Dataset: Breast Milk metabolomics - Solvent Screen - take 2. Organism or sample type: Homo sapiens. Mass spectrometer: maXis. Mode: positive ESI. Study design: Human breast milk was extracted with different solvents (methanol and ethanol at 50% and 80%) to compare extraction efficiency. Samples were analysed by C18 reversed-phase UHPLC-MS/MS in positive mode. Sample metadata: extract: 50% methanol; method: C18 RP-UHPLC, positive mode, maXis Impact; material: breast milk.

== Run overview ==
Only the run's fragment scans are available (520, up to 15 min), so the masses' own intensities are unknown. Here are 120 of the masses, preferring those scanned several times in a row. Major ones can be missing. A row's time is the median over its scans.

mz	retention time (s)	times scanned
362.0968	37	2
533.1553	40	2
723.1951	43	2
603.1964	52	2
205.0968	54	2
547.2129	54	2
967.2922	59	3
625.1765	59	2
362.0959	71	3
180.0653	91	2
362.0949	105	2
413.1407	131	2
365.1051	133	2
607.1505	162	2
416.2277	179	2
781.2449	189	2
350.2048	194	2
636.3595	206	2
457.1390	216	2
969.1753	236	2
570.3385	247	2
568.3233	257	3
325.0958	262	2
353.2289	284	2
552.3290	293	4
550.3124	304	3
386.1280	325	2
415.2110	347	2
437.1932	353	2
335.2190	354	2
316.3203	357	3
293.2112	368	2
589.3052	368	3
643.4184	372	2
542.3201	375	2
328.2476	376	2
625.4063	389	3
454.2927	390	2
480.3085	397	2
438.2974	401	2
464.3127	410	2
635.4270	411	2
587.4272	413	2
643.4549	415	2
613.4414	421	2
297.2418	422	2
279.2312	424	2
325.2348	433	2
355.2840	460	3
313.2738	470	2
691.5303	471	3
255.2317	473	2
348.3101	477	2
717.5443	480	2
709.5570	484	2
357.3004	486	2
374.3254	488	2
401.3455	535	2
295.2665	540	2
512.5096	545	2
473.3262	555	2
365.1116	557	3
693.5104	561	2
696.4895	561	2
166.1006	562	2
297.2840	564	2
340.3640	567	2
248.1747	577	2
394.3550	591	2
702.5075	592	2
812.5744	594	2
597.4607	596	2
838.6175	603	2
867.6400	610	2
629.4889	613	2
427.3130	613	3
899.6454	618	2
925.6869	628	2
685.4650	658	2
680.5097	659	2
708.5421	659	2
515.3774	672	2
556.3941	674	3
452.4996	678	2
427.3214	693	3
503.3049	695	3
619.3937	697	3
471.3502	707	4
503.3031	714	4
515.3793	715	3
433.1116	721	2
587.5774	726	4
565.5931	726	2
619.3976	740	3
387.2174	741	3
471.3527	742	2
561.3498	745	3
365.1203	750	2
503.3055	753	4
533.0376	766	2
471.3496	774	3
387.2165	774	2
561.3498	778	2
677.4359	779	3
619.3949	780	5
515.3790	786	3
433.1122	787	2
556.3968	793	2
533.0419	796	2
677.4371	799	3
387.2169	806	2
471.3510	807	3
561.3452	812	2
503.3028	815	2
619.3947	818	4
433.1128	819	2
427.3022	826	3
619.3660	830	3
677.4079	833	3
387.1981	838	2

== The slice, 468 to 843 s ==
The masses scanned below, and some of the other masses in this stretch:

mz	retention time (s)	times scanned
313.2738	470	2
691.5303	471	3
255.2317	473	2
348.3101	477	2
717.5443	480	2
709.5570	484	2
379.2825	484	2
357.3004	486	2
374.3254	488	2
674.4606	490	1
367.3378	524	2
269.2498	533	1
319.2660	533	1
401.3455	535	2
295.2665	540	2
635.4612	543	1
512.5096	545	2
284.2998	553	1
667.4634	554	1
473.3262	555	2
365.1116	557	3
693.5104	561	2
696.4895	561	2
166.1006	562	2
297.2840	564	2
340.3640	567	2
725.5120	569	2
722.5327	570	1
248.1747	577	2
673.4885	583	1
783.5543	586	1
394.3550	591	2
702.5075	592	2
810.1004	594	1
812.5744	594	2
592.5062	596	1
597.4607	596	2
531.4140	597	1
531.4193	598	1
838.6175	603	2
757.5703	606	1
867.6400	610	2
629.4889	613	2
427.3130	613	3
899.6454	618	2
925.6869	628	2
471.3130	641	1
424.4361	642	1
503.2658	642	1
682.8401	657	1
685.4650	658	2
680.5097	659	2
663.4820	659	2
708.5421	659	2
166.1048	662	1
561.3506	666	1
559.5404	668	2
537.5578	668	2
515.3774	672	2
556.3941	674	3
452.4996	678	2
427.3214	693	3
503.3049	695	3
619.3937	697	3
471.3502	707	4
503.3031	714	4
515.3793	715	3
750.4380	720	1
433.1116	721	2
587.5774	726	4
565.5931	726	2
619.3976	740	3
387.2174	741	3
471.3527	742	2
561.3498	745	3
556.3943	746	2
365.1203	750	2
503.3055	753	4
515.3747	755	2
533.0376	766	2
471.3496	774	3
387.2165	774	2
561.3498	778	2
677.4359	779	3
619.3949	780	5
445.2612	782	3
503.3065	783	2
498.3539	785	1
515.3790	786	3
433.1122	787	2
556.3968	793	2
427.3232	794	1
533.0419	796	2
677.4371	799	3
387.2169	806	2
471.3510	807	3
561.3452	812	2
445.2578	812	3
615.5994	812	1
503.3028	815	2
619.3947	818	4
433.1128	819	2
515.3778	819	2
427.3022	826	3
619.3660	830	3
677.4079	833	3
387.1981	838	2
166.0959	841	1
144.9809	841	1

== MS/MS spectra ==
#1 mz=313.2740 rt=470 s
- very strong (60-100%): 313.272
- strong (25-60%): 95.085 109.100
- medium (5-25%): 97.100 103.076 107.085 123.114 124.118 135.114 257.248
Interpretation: Ion formula probably C19H37O3+.

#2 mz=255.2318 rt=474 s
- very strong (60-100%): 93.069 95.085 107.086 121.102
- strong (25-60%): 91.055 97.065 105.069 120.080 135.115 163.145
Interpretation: Candidate ion formulas, none certain: C16H31O2+, score 0.52. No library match.

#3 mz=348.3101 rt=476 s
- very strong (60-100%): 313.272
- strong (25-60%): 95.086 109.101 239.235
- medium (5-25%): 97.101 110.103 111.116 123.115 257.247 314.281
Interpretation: C19H38O4, [M+NH4]+: MG 16:0 or an isomer (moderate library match). The spectrum gives chain length, not branching or attachment site.

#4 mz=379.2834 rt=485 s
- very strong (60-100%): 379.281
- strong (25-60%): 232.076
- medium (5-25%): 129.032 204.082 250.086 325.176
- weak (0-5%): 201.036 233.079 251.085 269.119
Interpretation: Composition C21H40NaO4+; not identified further. Another ion of the same compound would help confirm this.

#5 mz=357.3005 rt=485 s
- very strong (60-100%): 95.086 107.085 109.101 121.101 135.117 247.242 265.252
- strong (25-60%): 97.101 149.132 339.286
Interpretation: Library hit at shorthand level: MG 18:1 | C21H40O4 | [M+H]+. The chain is known only by its carbons and double bonds.

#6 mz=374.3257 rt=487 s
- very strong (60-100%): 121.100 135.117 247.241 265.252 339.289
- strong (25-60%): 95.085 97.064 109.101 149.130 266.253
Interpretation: Comes out with scan 5, and together they fit one molecule, C21H40O4, as [M+H]+ there and [M+NH4]+ here. Tentative: MG 18:1 (C21H40O4, [M+NH4]+).

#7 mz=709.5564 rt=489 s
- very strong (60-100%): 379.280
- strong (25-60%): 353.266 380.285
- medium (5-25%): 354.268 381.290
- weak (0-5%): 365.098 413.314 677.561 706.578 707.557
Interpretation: Candidate ion formulas, none certain: C42H78O6P+, score 0.11. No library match.

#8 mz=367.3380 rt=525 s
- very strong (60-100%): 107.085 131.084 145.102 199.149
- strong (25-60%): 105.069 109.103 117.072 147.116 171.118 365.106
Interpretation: Ion formula probably C27H43+.

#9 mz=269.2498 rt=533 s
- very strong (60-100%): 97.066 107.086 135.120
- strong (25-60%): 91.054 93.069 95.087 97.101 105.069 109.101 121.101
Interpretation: Ion formula probably C17H33O2+.

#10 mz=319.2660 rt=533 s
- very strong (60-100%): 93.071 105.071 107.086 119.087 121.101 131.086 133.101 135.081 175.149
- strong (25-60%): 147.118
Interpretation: A weak lead: FA 20:4 methyl ester, C21H34O2, [M+H]+.

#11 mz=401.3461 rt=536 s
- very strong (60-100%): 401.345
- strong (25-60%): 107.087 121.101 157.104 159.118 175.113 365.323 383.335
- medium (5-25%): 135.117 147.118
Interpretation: Precursor loses H2O to 383.335, 2 H2O to 365.323. Tentatively 7-Oxocholesterol, CC(C)CCCC(C)C1CCC2C3C(=O)C=C4CC(O)CCC4(C)C3CCC12C or a related isomer (C27H44O2, [M+H]+). This scan alone may not settle the call.
Candidates for C27H44O2 [M+H]+, with the chance of each: 7-Oxocholesterol, CC(C)CCCC(C)C1CCC2C3C(=O)C=C4CC(O)CCC4(C)C3CCC12C, p=0.10; CC(C)CCCC(C)C1CCC2C3C(C=O)=C4CC(O)CCC4(C)C3CCC12C, p=0.04; CC1=C(C=CC2=CCCC3(C)C2CCC3C(C)CCCC(C)C)CC(O)CC1O, p=0.03; something else, p=0.83

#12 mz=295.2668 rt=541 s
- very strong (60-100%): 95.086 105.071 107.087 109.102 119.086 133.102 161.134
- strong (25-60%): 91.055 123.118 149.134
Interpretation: Fragments with one fitting formula: 149.134 C11H17+, 123.118 C9H15+, 109.102 C8H13+, 107.087 C8H11+, 95.086 C7H11+. No confident formula. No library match.

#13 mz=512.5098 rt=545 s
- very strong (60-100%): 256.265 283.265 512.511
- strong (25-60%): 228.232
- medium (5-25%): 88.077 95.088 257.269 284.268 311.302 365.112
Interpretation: Fragments with one fitting formula: 88.077 C4H10NO+. Candidate ion formulas, none certain: C32H66NO3+, score 0.31. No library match.

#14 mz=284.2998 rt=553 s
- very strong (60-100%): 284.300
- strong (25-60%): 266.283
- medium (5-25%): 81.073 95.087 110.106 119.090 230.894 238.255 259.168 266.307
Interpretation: No confident formula. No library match.

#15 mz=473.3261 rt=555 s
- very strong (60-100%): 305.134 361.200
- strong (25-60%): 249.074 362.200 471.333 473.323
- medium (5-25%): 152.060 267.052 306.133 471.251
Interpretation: Ion formula probably C29H45O5+. This scan alone may not settle the call. Some main peaks are unassigned, so the spectrum may be mixed.

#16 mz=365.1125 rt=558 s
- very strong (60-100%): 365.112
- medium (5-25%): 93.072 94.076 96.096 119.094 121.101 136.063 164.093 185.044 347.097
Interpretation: No confident formula. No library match.

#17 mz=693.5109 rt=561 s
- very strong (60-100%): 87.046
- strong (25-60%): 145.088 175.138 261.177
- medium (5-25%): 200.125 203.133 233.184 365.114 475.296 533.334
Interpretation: No confident formula. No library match.

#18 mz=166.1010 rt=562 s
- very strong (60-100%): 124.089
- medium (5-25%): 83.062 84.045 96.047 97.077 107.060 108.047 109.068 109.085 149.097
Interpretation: Fragments with one fitting formula: 83.062 C4H7N2+. No confident formula. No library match.

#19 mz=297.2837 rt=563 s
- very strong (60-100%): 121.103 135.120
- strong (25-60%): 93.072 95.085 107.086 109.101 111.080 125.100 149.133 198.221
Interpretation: No confident formula. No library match.

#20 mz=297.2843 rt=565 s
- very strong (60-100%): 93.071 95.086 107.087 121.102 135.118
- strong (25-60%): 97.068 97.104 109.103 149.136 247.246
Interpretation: Fragments with one fitting formula: 95.086 C7H11+, 93.071 C7H9+. No confident formula. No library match.

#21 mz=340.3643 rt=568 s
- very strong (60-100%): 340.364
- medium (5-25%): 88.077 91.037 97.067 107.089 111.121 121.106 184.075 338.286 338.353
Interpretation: Fragments with one fitting formula: 88.077 C4H10NO+. No confident formula. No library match.

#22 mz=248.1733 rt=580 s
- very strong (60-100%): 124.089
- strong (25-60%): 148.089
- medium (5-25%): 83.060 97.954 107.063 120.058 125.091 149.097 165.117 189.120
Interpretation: Candidate ion formulas, none certain: C14H22N3O+, score 0.16. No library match.

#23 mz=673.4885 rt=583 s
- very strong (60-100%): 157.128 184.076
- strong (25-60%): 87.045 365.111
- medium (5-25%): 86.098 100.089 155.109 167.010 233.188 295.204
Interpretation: Fragments with one fitting formula: 87.045 C4H7O2+. No confident formula. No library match.

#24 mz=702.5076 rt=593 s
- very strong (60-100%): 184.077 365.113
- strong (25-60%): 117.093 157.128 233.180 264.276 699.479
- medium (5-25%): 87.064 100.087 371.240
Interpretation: Ion C38H73NO8P+, likely [M+H]+ of C38H72NO8P; structure open.

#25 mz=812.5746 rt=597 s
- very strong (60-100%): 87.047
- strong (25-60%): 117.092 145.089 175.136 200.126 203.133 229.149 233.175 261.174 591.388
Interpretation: Fragments with one fitting formula: 117.092 C6H13O2+. No confident formula. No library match.

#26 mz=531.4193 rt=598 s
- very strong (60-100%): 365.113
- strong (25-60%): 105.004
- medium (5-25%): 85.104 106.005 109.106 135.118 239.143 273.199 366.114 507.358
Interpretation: Fragments with one fitting formula: 135.118 C10H15+. No confident formula. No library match.

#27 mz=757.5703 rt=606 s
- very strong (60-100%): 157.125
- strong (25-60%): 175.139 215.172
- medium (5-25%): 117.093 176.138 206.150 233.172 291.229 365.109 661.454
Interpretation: No confident formula. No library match.

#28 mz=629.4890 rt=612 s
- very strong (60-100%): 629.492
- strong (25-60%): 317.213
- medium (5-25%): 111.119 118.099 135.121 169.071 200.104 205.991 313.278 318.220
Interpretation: Fragments with one fitting formula: 118.099 C4H12N3O+. No confident formula. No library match.

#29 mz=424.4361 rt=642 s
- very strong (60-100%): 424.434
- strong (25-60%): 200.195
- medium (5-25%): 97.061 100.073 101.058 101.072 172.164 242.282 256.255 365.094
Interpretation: Fragments with one fitting formula: 101.072 C4H9N2O+. No confident formula. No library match.

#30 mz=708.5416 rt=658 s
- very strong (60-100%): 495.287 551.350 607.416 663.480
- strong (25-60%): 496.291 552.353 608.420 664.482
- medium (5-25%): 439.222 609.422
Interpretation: Precursor loses C2H7N to 663.480. Candidate ion formulas, none certain: C41H74NO8+, score 0.50. The first would be C41H73NO8 as [M+H]+. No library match.

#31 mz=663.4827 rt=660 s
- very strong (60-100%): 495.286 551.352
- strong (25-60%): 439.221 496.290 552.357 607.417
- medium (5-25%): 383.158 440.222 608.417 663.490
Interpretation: Precursor loses C4H8 to 607.417. No confident formula. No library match.

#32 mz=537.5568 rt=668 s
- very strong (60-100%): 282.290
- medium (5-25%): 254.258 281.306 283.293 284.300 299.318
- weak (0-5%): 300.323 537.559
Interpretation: Candidate ion formulas, none certain: C36H73O2+, score 0.21. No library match.

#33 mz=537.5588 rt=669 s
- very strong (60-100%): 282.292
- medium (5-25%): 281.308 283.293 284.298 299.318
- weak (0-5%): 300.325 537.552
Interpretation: Candidate ion formulas, none certain: C36H73O2+, score 0.10. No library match.

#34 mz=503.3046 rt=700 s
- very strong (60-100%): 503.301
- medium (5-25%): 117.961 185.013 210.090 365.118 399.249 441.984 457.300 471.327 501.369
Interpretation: Precursor loses CH2O2 to 457.300. No confident formula. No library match.

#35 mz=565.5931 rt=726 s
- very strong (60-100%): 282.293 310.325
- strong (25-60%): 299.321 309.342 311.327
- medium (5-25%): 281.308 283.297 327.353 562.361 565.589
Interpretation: Candidate ion formulas, none certain: C38H77O2+, score 0.67. The first would be C38H76O2 as [M+H]+. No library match.

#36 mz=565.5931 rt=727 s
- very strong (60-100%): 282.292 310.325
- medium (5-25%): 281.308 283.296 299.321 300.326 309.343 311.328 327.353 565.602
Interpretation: Candidate ion formulas, none certain: C38H77O2+, score 0.23. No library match.

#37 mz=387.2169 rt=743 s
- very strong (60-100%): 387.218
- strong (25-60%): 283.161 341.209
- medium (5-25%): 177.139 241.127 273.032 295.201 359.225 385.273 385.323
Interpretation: Precursor loses CH2O2 to 341.209. Ion formula probably C23H31O5+.

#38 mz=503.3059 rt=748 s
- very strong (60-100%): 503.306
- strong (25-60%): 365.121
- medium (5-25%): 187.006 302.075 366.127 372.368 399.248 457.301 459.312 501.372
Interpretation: Precursor loses CO2 to 459.312, CH2O2 to 457.301. No confident formula. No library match.

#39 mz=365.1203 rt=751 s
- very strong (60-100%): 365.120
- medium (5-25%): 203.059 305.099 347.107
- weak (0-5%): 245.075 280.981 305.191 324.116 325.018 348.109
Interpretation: Precursor loses H2O to 347.107, C2H4O2 to 305.099. Candidate ion formulas, none certain: C13H21N2O10+, score 0.45. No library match.

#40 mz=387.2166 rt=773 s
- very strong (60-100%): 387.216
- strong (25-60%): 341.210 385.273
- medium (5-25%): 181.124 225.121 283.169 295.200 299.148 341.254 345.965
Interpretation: Precursor loses CH2O2 to 341.210. Ion formula probably C23H31O5+.

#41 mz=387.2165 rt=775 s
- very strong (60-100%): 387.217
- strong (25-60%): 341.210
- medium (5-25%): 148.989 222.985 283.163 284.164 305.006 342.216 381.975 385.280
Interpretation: Precursor loses CH2O2 to 341.210. No confident formula. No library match.

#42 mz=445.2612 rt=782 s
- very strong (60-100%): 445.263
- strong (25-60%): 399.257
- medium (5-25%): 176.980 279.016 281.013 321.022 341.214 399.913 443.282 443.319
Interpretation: Precursor loses CH2O2 to 399.257. No confident formula. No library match.

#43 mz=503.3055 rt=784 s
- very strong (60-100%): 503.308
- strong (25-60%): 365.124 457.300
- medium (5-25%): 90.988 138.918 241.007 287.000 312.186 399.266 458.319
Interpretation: Precursor loses CH2O2 to 457.300. No confident formula. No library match.

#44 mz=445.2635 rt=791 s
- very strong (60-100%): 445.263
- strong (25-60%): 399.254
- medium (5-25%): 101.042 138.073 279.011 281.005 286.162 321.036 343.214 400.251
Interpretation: Precursor loses CH2O2 to 399.254. Candidate ion formulas, none certain: C24H37N4O2S+, score 0.09. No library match.

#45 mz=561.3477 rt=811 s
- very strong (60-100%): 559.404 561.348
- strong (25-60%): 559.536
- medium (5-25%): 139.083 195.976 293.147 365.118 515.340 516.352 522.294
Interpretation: Precursor loses CH2O2 to 515.340. No confident formula. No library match.

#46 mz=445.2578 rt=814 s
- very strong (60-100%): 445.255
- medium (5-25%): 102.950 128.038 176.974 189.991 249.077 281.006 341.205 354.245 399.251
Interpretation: Precursor loses CH2O2 to 399.251. No confident formula. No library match.

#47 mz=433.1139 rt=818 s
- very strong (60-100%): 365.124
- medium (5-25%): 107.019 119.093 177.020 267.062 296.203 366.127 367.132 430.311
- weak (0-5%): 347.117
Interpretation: No confident formula. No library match.

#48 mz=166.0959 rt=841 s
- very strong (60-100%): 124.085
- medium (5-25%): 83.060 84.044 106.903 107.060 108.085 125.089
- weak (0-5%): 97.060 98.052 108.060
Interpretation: Precursor loses C2H2O to 124.085. Ion C8H12N3O+, likely [M+H]+ of C8H11N3O; structure open. This scan alone may not settle the call.
Candidates for C8H11N3O [M+H]+, with the chance of each: N-(4,6-dimethylpyrimidin-2-yl)acetamide, CC(=O)Nc1nc(C)cc(C)n1, p=0.15; something else, p=0.85

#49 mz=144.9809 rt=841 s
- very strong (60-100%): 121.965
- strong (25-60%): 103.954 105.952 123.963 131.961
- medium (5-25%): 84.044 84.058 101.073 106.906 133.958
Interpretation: Reads as inorganic or metal-containing ion.

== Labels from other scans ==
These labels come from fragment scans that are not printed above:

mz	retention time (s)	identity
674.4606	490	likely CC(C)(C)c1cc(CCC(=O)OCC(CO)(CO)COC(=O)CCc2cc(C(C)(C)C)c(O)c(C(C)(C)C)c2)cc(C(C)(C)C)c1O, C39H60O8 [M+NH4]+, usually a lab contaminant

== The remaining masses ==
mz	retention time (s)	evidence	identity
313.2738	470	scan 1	tentatively C19H37O3+
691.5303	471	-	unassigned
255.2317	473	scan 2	unassigned
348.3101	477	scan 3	tentatively MG 16:0 or an isomer, C19H38O4 [M+NH4]+
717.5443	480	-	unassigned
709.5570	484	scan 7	unassigned
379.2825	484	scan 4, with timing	probably [M+Na]+ of the molecule that gives 357.3004 (putatively MG 18:1)
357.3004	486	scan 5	putatively MG 18:1, C21H40O4 [M+H]+
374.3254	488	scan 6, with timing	probably [M+NH4]+ of the molecule that gives 357.3004 (putatively MG 18:1)
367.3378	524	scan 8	tentatively C27H43+
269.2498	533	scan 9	tentatively C17H33O2+
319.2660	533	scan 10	tentatively FA 20:4 methyl ester, C21H34O2 [M+H]+
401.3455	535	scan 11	tentatively 7-Oxocholesterol or an isomer, C27H44O2 [M+H]+
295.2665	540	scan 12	unassigned
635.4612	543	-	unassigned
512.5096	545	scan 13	unassigned
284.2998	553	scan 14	unassigned
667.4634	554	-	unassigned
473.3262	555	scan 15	tentatively C29H45O5+ (the spectrum may be mixed)
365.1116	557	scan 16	unassigned
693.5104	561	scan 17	unassigned
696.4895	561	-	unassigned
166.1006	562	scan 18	unassigned
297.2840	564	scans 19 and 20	unassigned
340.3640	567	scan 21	unassigned
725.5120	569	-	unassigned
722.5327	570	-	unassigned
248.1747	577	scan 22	unassigned
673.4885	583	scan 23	unassigned
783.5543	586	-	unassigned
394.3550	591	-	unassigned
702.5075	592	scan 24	probably C38H72NO8P [M+H]+
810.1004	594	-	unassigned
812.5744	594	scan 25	unassigned
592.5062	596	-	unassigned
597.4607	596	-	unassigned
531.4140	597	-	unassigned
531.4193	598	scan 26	unassigned
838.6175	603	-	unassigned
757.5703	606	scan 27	unassigned
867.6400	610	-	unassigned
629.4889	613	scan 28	unassigned
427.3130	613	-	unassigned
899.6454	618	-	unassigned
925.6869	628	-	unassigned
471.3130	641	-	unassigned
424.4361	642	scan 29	unassigned
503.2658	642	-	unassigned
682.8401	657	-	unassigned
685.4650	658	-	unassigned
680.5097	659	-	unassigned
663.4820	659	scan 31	unassigned
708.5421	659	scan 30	unassigned
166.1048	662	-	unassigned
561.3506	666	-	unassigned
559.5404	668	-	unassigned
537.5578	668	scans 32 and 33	unassigned
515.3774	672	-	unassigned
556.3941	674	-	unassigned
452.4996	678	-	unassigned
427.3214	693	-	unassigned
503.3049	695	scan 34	unassigned
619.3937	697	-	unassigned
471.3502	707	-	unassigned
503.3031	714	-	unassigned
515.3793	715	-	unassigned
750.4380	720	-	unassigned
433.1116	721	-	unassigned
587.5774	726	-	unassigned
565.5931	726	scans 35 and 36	unassigned
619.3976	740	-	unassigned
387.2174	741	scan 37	tentatively C23H31O5+
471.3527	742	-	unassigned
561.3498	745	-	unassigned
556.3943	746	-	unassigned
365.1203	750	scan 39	unassigned
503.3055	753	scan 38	unassigned
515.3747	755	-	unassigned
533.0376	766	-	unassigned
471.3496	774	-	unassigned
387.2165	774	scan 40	tentatively C23H31O5+
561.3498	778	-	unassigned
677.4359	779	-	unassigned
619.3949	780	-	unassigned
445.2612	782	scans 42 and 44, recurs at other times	unassigned (perhaps background, or a peak's tail)
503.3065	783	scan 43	unassigned
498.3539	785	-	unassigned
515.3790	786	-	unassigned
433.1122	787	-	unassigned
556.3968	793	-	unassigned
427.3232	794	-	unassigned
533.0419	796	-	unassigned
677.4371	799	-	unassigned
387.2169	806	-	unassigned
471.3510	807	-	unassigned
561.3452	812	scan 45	unassigned
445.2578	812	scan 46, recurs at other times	unassigned (perhaps background, or a peak's tail)
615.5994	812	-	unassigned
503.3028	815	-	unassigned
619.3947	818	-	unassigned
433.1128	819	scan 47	unassigned
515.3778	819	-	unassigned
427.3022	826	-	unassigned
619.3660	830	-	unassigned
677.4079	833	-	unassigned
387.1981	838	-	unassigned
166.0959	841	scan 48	probably C8H11N3O [M+H]+
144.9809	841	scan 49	probably an inorganic or metal-containing ion

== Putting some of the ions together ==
- At 486 s, 3 masses probably come from one molecule, putatively MG 18:1 (C21H40O4): 357.3004 [M+H]+, 379.2825 [M+Na]+ and 374.3254 [M+NH4]+.